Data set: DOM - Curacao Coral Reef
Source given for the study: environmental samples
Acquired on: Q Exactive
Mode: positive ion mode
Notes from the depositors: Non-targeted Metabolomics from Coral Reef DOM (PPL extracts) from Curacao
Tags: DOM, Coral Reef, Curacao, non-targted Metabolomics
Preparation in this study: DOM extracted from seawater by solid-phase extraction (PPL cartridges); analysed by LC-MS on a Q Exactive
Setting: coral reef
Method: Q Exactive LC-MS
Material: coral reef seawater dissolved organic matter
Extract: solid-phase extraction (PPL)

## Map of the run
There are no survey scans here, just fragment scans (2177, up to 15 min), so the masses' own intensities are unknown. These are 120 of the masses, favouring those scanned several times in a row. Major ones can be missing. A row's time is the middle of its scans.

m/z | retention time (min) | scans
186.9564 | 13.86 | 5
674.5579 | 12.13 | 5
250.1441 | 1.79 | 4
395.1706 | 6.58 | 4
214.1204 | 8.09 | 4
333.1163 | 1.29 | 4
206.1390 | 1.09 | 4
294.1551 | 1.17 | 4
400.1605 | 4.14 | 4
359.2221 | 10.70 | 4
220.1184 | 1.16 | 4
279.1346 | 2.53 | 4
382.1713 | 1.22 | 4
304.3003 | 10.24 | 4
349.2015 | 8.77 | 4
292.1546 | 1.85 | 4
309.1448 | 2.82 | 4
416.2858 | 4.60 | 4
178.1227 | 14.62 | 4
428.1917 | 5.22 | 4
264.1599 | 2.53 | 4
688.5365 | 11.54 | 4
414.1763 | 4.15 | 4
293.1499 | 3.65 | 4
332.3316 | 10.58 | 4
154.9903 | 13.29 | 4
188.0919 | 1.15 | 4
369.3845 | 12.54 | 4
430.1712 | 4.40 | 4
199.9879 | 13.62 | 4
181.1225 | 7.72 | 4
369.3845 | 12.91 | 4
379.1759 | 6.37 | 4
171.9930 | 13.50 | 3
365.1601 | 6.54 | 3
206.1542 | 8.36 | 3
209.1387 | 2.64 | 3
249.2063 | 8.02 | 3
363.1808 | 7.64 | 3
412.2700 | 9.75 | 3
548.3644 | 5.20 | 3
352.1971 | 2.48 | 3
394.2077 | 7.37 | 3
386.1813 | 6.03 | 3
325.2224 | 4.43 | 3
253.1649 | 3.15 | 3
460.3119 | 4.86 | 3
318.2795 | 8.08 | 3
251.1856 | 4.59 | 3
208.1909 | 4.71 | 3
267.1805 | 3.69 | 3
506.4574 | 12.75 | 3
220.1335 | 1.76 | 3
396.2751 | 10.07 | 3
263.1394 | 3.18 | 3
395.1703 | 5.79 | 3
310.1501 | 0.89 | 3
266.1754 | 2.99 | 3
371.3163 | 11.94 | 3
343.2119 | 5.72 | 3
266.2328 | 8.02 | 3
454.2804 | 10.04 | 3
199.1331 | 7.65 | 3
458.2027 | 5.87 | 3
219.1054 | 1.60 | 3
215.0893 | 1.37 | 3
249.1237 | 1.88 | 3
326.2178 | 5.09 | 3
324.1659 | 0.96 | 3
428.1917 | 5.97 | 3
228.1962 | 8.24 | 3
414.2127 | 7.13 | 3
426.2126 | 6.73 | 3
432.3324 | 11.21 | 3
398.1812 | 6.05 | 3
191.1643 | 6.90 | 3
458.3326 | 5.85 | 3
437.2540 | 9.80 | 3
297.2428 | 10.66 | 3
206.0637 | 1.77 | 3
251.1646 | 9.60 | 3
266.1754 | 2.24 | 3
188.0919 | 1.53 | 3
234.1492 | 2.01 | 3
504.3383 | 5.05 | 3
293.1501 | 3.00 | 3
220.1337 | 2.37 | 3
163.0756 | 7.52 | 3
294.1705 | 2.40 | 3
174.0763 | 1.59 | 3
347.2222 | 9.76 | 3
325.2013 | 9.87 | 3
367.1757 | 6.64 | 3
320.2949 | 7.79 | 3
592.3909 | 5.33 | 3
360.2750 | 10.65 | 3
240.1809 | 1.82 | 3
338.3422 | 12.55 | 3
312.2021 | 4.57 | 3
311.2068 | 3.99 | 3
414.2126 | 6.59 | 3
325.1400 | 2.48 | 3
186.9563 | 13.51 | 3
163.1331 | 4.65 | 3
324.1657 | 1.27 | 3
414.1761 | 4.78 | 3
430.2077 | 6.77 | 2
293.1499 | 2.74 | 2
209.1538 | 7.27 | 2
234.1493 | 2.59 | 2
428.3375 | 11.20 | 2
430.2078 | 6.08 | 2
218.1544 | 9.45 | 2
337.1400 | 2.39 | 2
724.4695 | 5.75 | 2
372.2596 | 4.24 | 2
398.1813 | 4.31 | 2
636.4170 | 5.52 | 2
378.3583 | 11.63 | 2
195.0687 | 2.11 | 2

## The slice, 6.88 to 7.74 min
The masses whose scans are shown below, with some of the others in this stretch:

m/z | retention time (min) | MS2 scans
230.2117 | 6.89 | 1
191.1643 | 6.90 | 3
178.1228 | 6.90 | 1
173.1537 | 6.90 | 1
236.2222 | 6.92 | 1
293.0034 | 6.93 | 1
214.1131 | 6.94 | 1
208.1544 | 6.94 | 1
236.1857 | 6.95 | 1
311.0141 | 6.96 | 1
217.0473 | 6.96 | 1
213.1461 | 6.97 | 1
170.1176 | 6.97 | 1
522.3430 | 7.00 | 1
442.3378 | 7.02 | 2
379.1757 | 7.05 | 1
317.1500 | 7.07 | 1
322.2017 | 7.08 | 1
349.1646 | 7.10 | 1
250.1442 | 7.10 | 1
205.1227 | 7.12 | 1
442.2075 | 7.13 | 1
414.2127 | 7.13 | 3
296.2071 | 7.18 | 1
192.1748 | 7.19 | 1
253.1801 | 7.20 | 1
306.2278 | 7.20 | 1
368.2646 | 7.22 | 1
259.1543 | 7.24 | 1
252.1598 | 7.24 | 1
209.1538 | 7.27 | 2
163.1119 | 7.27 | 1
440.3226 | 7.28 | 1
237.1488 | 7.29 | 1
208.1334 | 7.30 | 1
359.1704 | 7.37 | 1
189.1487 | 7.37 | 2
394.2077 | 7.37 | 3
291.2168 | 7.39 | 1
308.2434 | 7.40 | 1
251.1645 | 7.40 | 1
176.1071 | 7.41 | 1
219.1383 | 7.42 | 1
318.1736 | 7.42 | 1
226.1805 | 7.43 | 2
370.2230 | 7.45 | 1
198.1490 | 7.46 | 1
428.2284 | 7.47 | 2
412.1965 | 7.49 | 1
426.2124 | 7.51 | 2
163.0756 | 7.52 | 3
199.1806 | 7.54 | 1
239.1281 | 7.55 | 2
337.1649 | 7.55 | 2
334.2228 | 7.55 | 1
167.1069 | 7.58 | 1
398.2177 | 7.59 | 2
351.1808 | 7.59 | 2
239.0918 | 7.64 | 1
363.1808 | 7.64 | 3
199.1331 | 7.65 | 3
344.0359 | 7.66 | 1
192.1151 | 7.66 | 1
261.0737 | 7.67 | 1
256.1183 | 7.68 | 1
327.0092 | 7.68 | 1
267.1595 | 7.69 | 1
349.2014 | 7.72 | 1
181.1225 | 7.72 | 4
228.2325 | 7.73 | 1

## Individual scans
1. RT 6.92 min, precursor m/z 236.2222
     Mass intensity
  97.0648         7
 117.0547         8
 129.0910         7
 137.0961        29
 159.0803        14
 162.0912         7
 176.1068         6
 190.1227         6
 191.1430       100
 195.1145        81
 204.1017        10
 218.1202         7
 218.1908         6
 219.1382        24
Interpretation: No formula scored well. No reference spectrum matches.

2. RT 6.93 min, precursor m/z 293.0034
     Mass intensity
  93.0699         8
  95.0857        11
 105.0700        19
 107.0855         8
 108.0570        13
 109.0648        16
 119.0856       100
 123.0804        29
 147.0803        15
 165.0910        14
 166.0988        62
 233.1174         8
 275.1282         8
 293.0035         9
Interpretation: No formula scored well. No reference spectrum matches.

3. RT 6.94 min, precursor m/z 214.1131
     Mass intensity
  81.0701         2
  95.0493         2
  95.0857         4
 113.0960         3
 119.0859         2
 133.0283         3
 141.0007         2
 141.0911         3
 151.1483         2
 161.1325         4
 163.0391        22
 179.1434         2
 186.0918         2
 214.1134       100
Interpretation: By mass alone: 151.1483 C11H19+. No formula scored well. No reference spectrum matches.

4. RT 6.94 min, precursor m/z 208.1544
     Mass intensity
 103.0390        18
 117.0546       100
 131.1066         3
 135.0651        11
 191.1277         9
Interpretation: Likely formula C9H18O4 ([M+NH4]+, ion C9H22NO4+). Some main peaks are unassigned, so the spectrum may be mixed.

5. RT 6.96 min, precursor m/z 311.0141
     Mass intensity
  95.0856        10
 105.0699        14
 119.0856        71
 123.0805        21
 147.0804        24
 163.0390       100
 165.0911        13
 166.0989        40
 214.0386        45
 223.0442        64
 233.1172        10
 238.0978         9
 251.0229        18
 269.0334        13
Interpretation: By mass alone: 105.0699 C8H9+, 95.0856 C7H11+. No formula scored well. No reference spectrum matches.

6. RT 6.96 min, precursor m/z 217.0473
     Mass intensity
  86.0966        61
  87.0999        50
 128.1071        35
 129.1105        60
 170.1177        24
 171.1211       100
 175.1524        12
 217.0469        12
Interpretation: No formula scored well. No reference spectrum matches.

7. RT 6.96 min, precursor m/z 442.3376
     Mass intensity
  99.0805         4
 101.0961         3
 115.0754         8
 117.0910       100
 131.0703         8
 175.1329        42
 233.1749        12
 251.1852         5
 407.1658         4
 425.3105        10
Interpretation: [M+NH4]+ of C21H44O8, probably PPG (7), CC(O)COC(C)COC(C)COC(C)COC(C)COC(C)COC(C)CO. Likely class: Organooxygen compounds.
Peaks: 425.3105 = C21H45O8+ | 251.1852 = C12H27O5+ | 233.1749 = C12H25O4+ | 175.1329 = C9H19O3+ | 131.0703 = C6H11O3+ | 117.0910 = C6H13O2+ | 115.0754 = C6H11O2+
Structure candidates for C21H44O8 [M+NH4]+, most likely first: PPG (7), CC(O)COC(C)COC(C)COC(C)COC(C)COC(C)COC(C)CO 73% | CC(O)COCC(C)OCC(C)OCC(C)OCC(C)OCC(C)OCC(C)O 4% | not listed 23%

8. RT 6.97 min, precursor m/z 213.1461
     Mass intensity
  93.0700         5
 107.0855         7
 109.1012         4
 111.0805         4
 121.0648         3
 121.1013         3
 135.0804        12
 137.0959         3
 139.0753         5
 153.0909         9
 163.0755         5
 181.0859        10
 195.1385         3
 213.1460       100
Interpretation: Best ion formula, uncertain: C10H22NaO3+. Another ion of the same compound would help confirm this.

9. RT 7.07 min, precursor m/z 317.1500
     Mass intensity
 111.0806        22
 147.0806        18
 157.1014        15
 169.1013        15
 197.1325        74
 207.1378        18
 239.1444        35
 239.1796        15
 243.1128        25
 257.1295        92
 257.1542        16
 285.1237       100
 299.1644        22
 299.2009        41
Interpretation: Best ion formula, uncertain: C17H21N2O4+. The call may need more than this one scan.
Peaks: 285.1237 = C16H17N2O3+ | 257.1295 = C15H17N2O2+ | 243.1128 = C14H15N2O2+ | 207.1378 = C13H19O2+ | 197.1325 = C15H17+ | 169.1013 = C13H13+ | 157.1014 = C12H13+ | 147.0806 = C10H11O+ | 111.0806 = C7H11O+

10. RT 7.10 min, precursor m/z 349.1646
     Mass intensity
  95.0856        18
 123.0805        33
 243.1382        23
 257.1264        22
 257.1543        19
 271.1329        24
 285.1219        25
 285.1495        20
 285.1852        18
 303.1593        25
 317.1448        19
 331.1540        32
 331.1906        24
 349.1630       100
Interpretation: Likely formula C19H24O6 ([M+H]+, ion C19H25O6+).
Peaks: 349.1630 = C19H25O6+ precursor | 331.1540 = C19H23O5+ | 303.1593 = C18H23O4+ | 285.1495 = C18H21O3+ | 271.1329 = C17H19O3+ | 257.1543 = C17H21O2+ | 243.1382 = C16H19O2+ | 123.0805 = C8H11O+ | 95.0856 = C7H11+

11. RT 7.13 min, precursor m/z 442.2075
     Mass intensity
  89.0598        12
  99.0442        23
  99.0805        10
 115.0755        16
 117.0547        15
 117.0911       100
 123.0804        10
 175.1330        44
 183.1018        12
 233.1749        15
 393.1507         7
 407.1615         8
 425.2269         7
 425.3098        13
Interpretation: Best ion formula, uncertain: C21H32NO9+.
Peaks: 233.1749 = C12H25O4+ | 183.1018 = C10H15O3+ | 175.1330 = C9H19O3+ | 123.0804 = C8H11O+ | 117.0911 = C6H13O2+ | 117.0547 = C5H9O3+ | 115.0755 = C6H11O2+ | 99.0805 = C6H11O+ | 99.0442 = C5H7O2+ | 89.0598 = C4H9O2+

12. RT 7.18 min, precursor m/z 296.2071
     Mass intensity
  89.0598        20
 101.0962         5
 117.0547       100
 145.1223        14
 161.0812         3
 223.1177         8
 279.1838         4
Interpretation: [M+NH4]+ of C13H26O6; best candidate, uncertain: methyl 2-[2-[2-(2-butoxyethoxy)ethoxy]ethoxy]acetate, CCCCOCCOCCOCCOCC(=O)OC.
Peaks: 223.1177 = C9H19O6+ | 145.1223 = C8H17O2+ | 117.0547 = C5H9O3+ | 101.0962 = C6H13O+ | 89.0598 = C4H9O2+
Structure candidates for C13H26O6 [M+NH4]+, most likely first: methyl 2-[2-[2-(2-butoxyethoxy)ethoxy]ethoxy]acetate, CCCCOCCOCCOCCOCC(=O)OC 66% | not listed 34%

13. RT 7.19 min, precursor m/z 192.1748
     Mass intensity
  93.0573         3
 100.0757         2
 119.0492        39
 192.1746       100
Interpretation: Best ion formula, uncertain: C13H22N+.

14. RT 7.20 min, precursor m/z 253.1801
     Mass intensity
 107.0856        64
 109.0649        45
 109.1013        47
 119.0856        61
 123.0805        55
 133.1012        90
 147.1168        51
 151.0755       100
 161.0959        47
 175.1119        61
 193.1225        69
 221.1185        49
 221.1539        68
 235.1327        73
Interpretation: Likely formula C15H24O3 ([M+H]+, ion C15H25O3+).
Peaks: 221.1539 = C14H21O2+ | 193.1225 = C12H17O2+ | 175.1119 = C12H15O+ | 151.0755 = C9H11O2+ | 147.1168 = C11H15+ | 133.1012 = C10H13+ | 123.0805 = C8H11O+ | 119.0856 = C9H11+ | 109.1013 = C8H13+ | 109.0649 = C7H9O+ | 107.0856 = C8H11+

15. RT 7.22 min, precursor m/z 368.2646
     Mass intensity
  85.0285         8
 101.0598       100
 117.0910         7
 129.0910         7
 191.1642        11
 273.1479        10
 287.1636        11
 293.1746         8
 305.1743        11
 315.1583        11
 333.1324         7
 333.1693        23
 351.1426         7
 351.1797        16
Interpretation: Likely formula C17H34O7 ([M+NH4]+, ion C17H38NO7+).
Peaks: 191.1642 = C10H23O3+ | 129.0910 = C7H13O2+ | 117.0910 = C6H13O2+ | 101.0598 = C5H9O2+ | 85.0285 = C4H5O2+

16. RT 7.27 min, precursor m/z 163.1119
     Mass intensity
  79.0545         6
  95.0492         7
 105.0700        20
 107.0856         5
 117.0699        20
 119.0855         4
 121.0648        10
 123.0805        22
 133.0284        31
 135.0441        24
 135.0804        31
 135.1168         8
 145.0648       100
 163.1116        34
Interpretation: Composition C11H15O+; not identified further.

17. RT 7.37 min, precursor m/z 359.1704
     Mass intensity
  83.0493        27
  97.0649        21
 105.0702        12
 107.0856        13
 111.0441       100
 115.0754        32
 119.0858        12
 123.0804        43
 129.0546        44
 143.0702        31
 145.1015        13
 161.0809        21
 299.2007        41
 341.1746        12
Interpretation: Likely formula C17H26O8 ([M+H]+, ion C17H27O8+).
Peaks: 161.0809 = C7H13O4+ | 145.1015 = C11H13+ | 143.0702 = C7H11O3+ | 129.0546 = C6H9O3+ | 123.0804 = C8H11O+ | 119.0858 = C9H11+ | 115.0754 = C6H11O2+ | 111.0441 = C6H7O2+ | 107.0856 = C8H11+ | 105.0702 = C8H9+ | 97.0649 = C6H9O+ | 83.0493 = C5H7O+

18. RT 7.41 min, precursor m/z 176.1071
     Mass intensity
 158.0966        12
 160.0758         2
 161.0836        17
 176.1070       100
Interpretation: Likely formula C11H13NO ([M+H]+, ion C11H14NO+).
Peaks: 176.1070 = C11H14NO+ precursor | 161.0836 = C10H11NO+• | 160.0758 = C10H10NO+ | 158.0966 = C11H12N+
Structure candidates for C11H13NO [M+H]+, most likely first: P-Dimethylaminocinnamaldehyde, CN(C)c1ccc(C=CC=O)cc1 18% | 2-ethyl-3-methylindol-3-ol, CCC1=Nc2ccccc2C1(C)O 5% | not listed 77%

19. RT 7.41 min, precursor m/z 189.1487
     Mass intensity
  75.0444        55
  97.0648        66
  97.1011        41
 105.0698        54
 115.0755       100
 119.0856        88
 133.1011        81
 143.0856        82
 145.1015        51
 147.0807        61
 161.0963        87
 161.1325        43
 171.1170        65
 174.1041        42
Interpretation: Likely formula C10H20O3 ([M+H]+, ion C10H21O3+).

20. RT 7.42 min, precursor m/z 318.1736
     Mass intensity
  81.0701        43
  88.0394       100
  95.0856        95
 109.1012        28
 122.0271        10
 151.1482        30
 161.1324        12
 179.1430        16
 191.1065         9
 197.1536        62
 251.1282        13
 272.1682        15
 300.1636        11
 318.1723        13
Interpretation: Likely formula C15H27NO4S ([M+H]+, ion C15H28NO4S+).
Peaks: 318.1723 = C15H28NO4S+ precursor | 300.1636 = C15H26NO3S+ | 272.1682 = C14H26NO2S+ | 197.1536 = C12H21O2+ | 191.1065 = C12H15O2+ | 179.1430 = C12H19O+ | 161.1324 = C12H17+ | 151.1482 = C11H19+ | 122.0271 = C3H8NO2S+ | 109.1012 = C8H13+ | 95.0856 = C7H11+ | 88.0394 = C3H6NO2+ | 81.0701 = C6H9+

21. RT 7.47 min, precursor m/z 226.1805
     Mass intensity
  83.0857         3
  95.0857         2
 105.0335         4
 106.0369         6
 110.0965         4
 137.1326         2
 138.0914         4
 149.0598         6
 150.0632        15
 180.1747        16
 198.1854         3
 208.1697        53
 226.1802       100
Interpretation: Likely formula C13H23NO2 ([M+H]+, ion C13H24NO2+). This scan alone may not settle the call.
Peaks: 226.1802 = C13H24NO2+ precursor | 208.1697 = C13H22NO+ | 198.1854 = C12H24NO+ | 180.1747 = C12H22N+ | 138.0914 = C8H12NO+ | 110.0965 = C7H12N+ | 105.0335 = C7H5O+ | 95.0857 = C7H11+ | 83.0857 = C6H11+

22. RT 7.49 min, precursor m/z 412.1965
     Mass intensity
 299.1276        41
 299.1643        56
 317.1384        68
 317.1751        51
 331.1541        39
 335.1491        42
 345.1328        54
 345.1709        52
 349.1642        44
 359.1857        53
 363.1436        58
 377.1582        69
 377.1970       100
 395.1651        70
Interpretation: Likely formula C20H26O8 ([M+NH4]+, ion C20H30NO8+).
Peaks: 363.1436 = C19H23O7+ | 349.1642 = C19H25O6+ | 345.1328 = C19H21O6+ | 335.1491 = C18H23O6+ | 331.1541 = C19H23O5+ | 317.1751 = C19H25O4+ | 317.1384 = C18H21O5+ | 299.1643 = C19H23O3+ | 299.1276 = C18H19O4+

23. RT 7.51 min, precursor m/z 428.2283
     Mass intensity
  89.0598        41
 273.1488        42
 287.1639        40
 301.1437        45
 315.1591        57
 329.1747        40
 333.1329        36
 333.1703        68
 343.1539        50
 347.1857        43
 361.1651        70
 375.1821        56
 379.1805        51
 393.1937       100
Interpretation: Likely formula C21H30O8 ([M+NH4]+, ion C21H34NO8+).
Peaks: 361.1651 = C20H25O6+ | 347.1857 = C20H27O5+ | 343.1539 = C20H23O5+ | 333.1703 = C19H25O5+ | 333.1329 = C18H21O6+ | 329.1747 = C20H25O4+ | 315.1591 = C19H23O4+ | 301.1437 = C18H21O4+ | 287.1639 = C18H23O3+ | 89.0598 = C4H9O2+

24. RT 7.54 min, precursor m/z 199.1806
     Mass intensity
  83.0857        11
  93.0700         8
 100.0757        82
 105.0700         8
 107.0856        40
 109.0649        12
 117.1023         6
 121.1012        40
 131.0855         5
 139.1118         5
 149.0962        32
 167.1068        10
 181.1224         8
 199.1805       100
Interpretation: Likely formula C11H22N2O ([M+H]+, ion C11H23N2O+).
Peaks: 199.1805 = C11H23N2O+ precursor | 139.1118 = C9H15O+ | 121.1012 = C9H13+ | 117.1023 = C5H13N2O+ | 109.0649 = C7H9O+ | 107.0856 = C8H11+ | 105.0700 = C8H9+ | 100.0757 = C5H10NO+ | 93.0700 = C7H9+ | 83.0857 = C6H11+

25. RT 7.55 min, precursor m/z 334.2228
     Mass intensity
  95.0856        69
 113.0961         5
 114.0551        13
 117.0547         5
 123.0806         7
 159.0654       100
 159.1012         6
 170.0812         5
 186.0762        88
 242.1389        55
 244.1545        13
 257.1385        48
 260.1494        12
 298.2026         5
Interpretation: Best ion formula, uncertain: C16H32NO6+. Another ion of the same compound would help confirm this.
Peaks: 260.1494 = C12H22NO5+ | 257.1385 = C13H21O5+ | 244.1545 = C12H22NO4+ | 170.0812 = C8H12NO3+ | 159.1012 = C8H15O3+ | 159.0654 = C7H11O4+ | 123.0806 = C8H11O+ | 117.0547 = C5H9O3+ | 114.0551 = C5H8NO2+ | 113.0961 = C7H13O+ | 95.0856 = C7H11+

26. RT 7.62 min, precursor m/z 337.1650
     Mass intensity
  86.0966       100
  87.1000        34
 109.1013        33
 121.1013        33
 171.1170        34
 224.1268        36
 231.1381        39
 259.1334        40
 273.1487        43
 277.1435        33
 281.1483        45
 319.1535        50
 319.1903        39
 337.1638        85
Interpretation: Losses from the precursor: H2O to 319.1535, C2H4O2 to 277.1435, CH2O2 + H2O to 273.1487. By mass alone: 171.1170 C13H15+, 121.1013 C9H13+, 109.1013 C8H13+, 86.0966 C5H12N+. No formula scored well. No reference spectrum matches.

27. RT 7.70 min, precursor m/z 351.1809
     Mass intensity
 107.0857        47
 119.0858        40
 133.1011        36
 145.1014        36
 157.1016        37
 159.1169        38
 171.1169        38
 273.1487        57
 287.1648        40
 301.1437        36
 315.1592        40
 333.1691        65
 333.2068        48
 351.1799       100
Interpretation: Likely formula C19H26O6 ([M+H]+, ion C19H27O6+).
Peaks: 351.1799 = C19H27O6+ precursor | 333.1691 = C19H25O5+ | 315.1592 = C19H23O4+ | 301.1437 = C18H21O4+ | 287.1648 = C18H23O3+ | 273.1487 = C17H21O3+ | 171.1169 = C13H15+ | 159.1169 = C12H15+ | 157.1016 = C12H13+ | 145.1014 = C11H13+ | 133.1011 = C10H13+ | 119.0858 = C9H11+ | 107.0857 = C8H11+

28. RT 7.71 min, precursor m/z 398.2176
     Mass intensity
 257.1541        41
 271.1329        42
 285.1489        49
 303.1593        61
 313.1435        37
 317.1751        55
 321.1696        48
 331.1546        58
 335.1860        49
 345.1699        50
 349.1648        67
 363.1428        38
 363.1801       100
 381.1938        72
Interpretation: Likely formula C20H28O7 ([M+NH4]+, ion C20H32NO7+).
Peaks: 363.1801 = C20H27O6+ | 349.1648 = C19H25O6+ | 345.1699 = C20H25O5+ | 335.1860 = C19H27O5+ | 331.1546 = C19H23O5+ | 321.1696 = C18H25O5+ | 317.1751 = C19H25O4+ | 313.1435 = C19H21O4+ | 303.1593 = C18H23O4+ | 285.1489 = C18H21O3+ | 271.1329 = C17H19O3+ | 257.1541 = C17H21O2+

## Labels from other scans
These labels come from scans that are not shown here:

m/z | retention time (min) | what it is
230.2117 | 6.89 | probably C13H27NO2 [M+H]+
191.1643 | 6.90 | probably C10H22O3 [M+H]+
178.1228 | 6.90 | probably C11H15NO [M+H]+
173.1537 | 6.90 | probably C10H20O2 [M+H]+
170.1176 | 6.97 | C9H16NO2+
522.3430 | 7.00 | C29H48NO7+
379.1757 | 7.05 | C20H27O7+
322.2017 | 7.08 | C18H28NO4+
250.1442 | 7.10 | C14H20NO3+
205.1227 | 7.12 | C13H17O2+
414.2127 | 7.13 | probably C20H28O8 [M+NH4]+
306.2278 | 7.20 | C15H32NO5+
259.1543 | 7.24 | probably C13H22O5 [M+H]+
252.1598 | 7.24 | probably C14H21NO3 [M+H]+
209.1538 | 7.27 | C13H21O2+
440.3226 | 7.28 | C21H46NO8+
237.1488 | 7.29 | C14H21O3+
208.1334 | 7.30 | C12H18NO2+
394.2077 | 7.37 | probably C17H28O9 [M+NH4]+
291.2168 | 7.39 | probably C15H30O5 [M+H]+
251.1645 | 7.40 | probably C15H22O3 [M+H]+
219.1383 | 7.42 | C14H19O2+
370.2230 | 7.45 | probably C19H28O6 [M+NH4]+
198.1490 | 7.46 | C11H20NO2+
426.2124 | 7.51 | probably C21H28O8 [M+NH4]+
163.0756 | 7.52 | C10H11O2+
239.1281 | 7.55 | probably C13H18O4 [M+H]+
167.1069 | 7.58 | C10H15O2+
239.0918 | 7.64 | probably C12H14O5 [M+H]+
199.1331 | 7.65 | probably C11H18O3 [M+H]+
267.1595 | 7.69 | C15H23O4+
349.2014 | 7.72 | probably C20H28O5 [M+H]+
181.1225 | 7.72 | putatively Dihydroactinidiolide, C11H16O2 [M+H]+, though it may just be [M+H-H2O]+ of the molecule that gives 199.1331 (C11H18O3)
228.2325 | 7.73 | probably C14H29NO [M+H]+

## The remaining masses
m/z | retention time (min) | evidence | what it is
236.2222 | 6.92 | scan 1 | not assigned
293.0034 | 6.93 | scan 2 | not assigned
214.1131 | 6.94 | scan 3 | not assigned
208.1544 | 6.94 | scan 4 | probably C9H18O4 [M+NH4]+ (the spectrum may be mixed)
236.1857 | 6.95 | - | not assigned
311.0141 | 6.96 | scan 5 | not assigned
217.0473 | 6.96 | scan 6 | not assigned
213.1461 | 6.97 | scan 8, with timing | probably [M+Na]+ of the molecule that gives 191.1643 (C10H22O3)
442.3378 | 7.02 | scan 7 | likely PPG (7), C21H44O8 [M+NH4]+, usually a lab contaminant
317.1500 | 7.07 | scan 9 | tentatively C17H21N2O4+
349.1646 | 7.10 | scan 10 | probably C19H24O6 [M+H]+
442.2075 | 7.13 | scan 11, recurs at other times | tentatively C21H32NO9+ (perhaps background, or a peak's tail)
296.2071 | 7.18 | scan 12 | tentatively methyl 2-[2-[2-(2-butoxyethoxy)ethoxy]ethoxy]acetate, C13H26O6 [M+NH4]+, usually a lab contaminant
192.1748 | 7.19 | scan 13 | tentatively C13H22N+
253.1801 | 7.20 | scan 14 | probably C15H24O3 [M+H]+
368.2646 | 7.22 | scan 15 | probably C17H34O7 [M+NH4]+
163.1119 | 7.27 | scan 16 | probably C11H15O+
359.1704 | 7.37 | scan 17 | probably C17H26O8 [M+H]+
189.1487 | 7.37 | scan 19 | probably C10H20O3 [M+H]+
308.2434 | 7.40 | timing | probably [M+NH4]+ of the molecule that gives 291.2168 (C15H30O5)
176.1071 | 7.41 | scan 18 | probably C11H13NO [M+H]+
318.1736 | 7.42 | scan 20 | probably C15H27NO4S [M+H]+
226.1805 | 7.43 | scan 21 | probably C13H23NO2 [M+H]+
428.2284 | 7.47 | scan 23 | probably C21H30O8 [M+NH4]+
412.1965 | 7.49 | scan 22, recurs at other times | probably C20H26O8 [M+NH4]+ (perhaps background, or a peak's tail)
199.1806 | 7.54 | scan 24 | probably C11H22N2O [M+H]+
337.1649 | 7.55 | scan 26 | not assigned
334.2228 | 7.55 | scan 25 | tentatively C16H32NO6+
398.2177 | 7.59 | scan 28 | probably C20H28O7 [M+NH4]+
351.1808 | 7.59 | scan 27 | probably C19H26O6 [M+H]+
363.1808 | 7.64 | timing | probably [M+H-H2O]+ of the molecule that gives 398.2177 (C20H28O7)
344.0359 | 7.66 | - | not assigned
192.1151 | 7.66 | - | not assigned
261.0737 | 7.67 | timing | probably [M+Na]+ of the molecule that gives 239.0918 (C12H14O5)
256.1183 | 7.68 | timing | probably [M+NH4]+ of the molecule that gives 239.0918 (C12H14O5)
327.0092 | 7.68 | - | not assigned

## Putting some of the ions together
- At 6.90 min, 2 masses probably come from one molecule, C10H22O3: 191.1643 [M+H]+ and 213.1461 [M+Na]+.
- At 7.39 min, 2 masses probably come from one molecule, C15H30O5: 291.2168 [M+H]+ and 308.2434 [M+NH4]+.
- At 7.59 min, 2 masses probably come from one molecule, C20H28O7: 398.2177 [M+NH4]+ and 363.1808 [M+H-H2O]+.
- At 7.64 min, 3 masses probably come from one molecule, C12H14O5: 239.0918 [M+H]+, 261.0737 [M+Na]+ and 256.1183 [M+NH4]+.